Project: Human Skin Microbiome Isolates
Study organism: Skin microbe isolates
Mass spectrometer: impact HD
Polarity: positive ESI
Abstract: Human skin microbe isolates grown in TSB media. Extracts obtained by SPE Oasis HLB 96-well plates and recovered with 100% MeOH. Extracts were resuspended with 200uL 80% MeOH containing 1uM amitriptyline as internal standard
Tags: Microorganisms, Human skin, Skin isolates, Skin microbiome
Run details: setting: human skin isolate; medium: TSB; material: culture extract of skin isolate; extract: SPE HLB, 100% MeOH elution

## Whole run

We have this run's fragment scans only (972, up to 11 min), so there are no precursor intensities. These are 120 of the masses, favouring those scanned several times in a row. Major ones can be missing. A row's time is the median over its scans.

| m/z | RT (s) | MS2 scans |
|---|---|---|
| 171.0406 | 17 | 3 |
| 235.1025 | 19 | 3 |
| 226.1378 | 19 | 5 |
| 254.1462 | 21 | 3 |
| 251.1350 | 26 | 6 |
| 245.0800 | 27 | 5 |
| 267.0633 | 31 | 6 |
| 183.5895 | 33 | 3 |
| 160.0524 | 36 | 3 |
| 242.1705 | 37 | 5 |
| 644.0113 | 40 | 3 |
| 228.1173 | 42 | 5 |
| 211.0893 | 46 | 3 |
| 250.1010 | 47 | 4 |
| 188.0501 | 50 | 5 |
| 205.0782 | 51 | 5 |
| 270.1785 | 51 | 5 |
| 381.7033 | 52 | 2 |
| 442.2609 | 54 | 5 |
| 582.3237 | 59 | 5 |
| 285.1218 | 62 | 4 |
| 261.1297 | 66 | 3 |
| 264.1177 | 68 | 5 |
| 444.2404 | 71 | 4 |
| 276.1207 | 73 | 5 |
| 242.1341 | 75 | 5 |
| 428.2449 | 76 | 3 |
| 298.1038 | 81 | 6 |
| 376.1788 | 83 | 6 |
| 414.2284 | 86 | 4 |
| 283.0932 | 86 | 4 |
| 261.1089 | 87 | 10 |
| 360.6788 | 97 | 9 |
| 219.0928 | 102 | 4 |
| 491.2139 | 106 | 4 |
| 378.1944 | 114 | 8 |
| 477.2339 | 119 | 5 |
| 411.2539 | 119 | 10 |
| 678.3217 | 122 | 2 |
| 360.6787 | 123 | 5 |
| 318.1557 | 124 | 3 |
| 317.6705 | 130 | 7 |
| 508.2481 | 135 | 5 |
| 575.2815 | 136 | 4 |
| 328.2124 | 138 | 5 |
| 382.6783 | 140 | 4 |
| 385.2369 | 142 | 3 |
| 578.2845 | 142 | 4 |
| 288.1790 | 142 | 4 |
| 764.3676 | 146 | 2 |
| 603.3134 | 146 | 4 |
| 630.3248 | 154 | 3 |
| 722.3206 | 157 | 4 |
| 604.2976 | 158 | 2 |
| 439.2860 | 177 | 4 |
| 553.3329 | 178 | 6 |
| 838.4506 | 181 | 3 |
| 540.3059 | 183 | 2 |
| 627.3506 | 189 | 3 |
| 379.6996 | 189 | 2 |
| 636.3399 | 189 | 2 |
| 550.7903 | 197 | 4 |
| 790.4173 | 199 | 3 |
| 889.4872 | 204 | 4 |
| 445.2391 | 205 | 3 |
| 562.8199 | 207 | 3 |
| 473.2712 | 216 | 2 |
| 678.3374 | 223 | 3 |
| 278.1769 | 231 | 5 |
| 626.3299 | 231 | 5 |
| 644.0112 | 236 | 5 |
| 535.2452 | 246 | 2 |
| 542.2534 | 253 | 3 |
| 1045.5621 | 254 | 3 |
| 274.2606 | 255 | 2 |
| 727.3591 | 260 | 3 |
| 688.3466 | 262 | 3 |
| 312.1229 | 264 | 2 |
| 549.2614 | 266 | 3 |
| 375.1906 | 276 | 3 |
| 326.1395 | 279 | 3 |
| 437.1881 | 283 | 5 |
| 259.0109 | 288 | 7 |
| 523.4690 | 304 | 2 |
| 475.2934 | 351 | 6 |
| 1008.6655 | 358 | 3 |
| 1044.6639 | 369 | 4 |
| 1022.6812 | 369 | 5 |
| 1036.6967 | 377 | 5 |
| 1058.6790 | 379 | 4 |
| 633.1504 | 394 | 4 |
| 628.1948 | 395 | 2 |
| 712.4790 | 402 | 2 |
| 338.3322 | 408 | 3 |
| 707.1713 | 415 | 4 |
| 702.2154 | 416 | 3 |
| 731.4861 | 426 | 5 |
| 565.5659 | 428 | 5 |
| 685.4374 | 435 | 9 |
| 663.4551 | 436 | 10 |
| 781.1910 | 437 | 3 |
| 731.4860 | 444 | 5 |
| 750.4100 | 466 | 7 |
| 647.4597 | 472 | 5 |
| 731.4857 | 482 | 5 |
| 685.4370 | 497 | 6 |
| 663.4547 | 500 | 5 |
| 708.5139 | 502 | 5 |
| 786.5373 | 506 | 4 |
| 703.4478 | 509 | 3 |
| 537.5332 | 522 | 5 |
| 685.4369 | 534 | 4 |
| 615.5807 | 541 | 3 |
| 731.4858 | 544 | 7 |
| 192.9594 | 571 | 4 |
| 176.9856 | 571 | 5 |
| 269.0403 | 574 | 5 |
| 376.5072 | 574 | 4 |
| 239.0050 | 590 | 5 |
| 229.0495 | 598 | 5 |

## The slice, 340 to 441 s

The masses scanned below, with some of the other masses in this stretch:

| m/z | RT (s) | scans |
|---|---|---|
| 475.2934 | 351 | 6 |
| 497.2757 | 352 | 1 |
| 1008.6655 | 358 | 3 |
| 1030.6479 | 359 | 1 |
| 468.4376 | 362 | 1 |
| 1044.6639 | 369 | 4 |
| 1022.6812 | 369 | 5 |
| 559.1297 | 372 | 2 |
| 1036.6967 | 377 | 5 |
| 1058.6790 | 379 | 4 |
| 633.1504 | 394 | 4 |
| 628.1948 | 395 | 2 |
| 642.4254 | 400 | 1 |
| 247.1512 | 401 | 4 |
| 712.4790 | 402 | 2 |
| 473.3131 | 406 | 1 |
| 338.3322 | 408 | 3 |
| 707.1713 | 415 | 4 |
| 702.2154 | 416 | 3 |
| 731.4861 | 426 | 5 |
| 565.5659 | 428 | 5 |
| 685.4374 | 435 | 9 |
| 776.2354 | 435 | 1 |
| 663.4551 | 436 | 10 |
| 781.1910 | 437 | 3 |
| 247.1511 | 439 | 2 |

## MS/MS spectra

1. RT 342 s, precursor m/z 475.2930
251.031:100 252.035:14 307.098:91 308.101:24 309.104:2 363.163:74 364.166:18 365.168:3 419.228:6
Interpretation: Best ion formula, uncertain: C26H35N8O+. This ion alone may not settle the call. Much of the strong signal is not assigned to this ion.

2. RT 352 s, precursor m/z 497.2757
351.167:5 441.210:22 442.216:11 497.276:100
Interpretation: Best ion formula, uncertain: C27H37N4O5+. A better scan would help confirm this.

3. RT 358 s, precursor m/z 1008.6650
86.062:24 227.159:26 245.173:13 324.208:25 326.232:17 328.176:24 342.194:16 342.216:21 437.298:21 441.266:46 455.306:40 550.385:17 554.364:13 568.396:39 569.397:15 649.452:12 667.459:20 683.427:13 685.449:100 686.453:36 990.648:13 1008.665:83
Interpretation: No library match. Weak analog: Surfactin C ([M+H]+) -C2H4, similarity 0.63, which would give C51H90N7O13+. No formula scored well.

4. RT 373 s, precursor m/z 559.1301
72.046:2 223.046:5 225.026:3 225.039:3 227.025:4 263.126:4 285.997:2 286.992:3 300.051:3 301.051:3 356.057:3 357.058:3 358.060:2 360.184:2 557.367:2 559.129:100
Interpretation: Best ion formula, uncertain: C26H25ClN6NaO3S+. A better scan would help confirm this. Confidence 0.69.
Structure candidates for C26H25ClN6O3S [M+Na]+, most likely first: 8% N#CCCN(C1CCCC1)S(=O)(=O)c1ccc(Nc2ncc3c(n2)-c2ccc(Cl)cc2NC(=O)C3)cc1; 3% [C-]#[N+]CCN(C1CCCC1)S(=O)(=O)c1ccc(Nc2ncc3c(n2)-c2ccc(Cl)cc2NC(=O)C3)cc1; 89% other
Fragment ions: 225.039 = C9H6N4NaO2+; 285.997 = C9H4ClN6NaO2+•; 358.060 = C20H14ClNNaO2+; 360.184 = C23H24N2O2+•; 559.129 = C26H25ClN6NaO3S+ (precursor)

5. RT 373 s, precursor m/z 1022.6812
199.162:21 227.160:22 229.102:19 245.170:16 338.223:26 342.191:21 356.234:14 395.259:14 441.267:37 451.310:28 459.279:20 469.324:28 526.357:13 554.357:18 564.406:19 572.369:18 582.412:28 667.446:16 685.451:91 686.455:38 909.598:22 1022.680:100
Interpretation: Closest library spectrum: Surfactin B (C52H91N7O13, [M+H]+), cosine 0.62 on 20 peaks; too weak to name it. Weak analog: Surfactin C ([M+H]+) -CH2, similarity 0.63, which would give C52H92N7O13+. No formula scored well.

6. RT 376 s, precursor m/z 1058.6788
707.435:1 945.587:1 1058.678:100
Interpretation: Best ion formula, uncertain: C53H93N7NaO13+. A better scan would help confirm this. Confidence 0.68.
Structure candidates for C53H93N7O13 [M+Na]+, most likely first: 11% Surfactin C, CC(C)CCCCCCCCCC1CC(O)=NC(CCC(=O)O)C(O)=NC(CC(C)C)C(O)=NC(CC(C)C)C(O)=NC(C(C)C)C(O)=NC(CC(=O)O)C(O)=NC(CC(C)C)C(O)=NC(CC(C)C)C(=O)O1; 89% other
Fragment ions: 945.587 = C47H82N6NaO12+; 1058.678 = C53H93N7NaO13+ (precursor)

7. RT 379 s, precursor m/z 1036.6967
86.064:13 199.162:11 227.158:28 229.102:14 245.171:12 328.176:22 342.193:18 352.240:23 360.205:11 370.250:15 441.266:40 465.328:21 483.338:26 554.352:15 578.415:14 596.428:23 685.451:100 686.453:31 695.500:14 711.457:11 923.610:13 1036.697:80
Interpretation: Best ion formula, uncertain: C53H94N7O13+. This ion alone may not settle the call. Confidence 0.62.
Fragment ions: 245.171 = C9H21N6O2+; 342.193 = C18H24N5O2+; 352.240 = C24H32O2+•; 370.250 = C24H34O3+•; 465.328 = C21H45N4O7+; 578.415 = C32H56N3O6+; 695.500 = C42H67N2O6+; 711.457 = C41H63N2O8+; 923.610 = C52H83N4O10+; 1036.697 = C53H94N7O13+ (precursor)

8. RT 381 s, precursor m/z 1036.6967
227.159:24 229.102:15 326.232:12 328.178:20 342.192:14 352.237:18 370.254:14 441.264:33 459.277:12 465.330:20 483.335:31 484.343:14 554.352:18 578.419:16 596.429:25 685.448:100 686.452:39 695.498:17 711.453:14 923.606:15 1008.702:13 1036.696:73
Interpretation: Best ion formula, uncertain: C53H94N7O13+. This ion alone may not settle the call. Confidence 0.55.
Fragment ions: 326.232 = C18H32NO4+; 328.178 = C19H24N2O3+•; 352.237 = C20H28N6+•; 459.277 = C16H39N6O9+; 695.498 = C42H67N2O6+; 711.453 = C36H63N4O10+; 923.606 = C47H83N6O12+; 1036.696 = C53H94N7O13+ (precursor)

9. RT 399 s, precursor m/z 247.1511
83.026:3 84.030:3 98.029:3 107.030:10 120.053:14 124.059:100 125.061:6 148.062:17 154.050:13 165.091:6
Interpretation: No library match. No formula scored well.

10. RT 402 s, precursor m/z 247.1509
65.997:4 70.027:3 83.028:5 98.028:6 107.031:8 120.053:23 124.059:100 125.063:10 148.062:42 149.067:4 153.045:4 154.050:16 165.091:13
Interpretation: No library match. No formula scored well.

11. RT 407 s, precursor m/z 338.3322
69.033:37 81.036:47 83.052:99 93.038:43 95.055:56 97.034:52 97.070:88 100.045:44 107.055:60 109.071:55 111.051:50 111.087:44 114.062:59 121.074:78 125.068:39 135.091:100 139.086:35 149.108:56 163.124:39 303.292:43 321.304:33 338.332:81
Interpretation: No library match. No formula scored well. Neutral losses: NH3 to 321.304. Small ions: 135.091 C8H11N2+, 69.033 C4H5O+.

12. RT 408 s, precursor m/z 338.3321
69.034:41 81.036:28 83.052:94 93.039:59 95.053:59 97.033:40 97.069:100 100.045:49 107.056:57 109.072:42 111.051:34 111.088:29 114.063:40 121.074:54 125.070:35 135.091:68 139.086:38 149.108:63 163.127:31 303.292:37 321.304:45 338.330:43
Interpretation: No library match. No formula scored well. Neutral losses: NH3 to 321.304. Small ions: 69.034 C4H5O+.

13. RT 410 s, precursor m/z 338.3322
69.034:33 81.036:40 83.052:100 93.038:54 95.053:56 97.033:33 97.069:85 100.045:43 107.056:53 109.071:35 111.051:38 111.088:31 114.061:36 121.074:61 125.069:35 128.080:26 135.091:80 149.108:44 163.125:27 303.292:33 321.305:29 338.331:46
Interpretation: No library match. No formula scored well. Neutral losses: NH3 to 321.305. Small ions: 69.034 C4H5O+.

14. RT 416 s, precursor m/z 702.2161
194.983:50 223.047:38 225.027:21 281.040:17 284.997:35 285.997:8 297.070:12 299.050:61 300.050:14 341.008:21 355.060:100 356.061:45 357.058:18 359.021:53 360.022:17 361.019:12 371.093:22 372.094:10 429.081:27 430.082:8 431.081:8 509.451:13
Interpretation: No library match. Candidate ion formulas, none certain: C33H40N3O10S2+ 0.11.

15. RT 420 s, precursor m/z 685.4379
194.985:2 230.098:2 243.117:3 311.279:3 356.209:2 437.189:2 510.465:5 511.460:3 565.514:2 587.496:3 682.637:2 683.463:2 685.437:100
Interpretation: Ion formula C42H63NaO4P+; adduct and structure open. This ion alone may not settle the call.

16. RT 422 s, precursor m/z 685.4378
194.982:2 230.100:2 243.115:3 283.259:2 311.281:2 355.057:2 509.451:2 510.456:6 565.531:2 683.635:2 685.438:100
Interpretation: Best ion formula, uncertain: C37H67O7P2+. A better scan would help confirm this.

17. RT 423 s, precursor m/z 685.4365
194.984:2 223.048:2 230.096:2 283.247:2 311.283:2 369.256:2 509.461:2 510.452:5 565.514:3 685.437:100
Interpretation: Best ion formula, uncertain: C37H67O7P2+. A better scan would help confirm this.

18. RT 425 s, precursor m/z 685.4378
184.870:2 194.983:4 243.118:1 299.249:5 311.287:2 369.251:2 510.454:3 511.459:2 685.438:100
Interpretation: Best ion formula, uncertain: C37H67O7P2+. A better scan would help confirm this.

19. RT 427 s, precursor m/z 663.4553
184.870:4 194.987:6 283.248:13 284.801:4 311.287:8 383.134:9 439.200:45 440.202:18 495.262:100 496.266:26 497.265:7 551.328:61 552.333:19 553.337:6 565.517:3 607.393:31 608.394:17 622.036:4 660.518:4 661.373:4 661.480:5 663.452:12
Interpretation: Ion formula C42H64O4P+; adduct and structure open. A better scan would help confirm this.

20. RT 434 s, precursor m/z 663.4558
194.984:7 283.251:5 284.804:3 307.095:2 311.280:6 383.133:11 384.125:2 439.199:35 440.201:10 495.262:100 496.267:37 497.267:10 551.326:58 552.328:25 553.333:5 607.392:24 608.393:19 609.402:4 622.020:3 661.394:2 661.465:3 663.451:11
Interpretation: Ion formula C42H64O4P+; adduct and structure open. A better scan would help confirm this.

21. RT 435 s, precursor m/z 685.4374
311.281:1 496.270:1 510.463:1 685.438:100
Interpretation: Best ion formula, uncertain: C37H67O7P2+. A better scan would help confirm this. Confidence 0.88.

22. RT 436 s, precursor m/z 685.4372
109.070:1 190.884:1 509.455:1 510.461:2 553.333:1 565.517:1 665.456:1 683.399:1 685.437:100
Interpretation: Best ion formula, uncertain: C37H67O7P2+. A better scan would help confirm this.

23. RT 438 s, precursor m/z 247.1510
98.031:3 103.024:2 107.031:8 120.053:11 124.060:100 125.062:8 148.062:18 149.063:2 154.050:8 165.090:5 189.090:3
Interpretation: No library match. No formula scored well.

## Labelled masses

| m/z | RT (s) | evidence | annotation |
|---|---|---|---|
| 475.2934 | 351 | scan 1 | tentatively C26H35N8O+ (the spectrum may be mixed) |
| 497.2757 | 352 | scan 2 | tentatively C27H37N4O5+ |
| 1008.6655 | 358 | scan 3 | not assigned |
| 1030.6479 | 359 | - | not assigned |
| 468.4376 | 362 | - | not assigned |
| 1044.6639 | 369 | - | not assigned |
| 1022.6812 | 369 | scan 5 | not assigned |
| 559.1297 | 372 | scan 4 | tentatively C26H25ClN6NaO3S+ |
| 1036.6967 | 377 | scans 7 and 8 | tentatively C53H94N7O13+ |
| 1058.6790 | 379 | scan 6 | tentatively C53H93N7NaO13+ |
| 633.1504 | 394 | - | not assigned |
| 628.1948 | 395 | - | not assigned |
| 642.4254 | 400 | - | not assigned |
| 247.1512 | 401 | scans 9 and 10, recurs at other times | not assigned (perhaps background, or a peak's tail) |
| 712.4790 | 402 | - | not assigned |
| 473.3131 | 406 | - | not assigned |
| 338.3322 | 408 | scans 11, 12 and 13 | not assigned |
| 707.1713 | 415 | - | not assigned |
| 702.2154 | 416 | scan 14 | not assigned |
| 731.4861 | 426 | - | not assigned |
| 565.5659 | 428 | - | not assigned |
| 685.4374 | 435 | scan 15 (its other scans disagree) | probably C42H63NaO4P+ |
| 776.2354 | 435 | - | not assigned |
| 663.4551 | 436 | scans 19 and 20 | probably C42H64O4P+ |
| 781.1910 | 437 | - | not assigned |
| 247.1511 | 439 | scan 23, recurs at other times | not assigned (perhaps background, or a peak's tail) |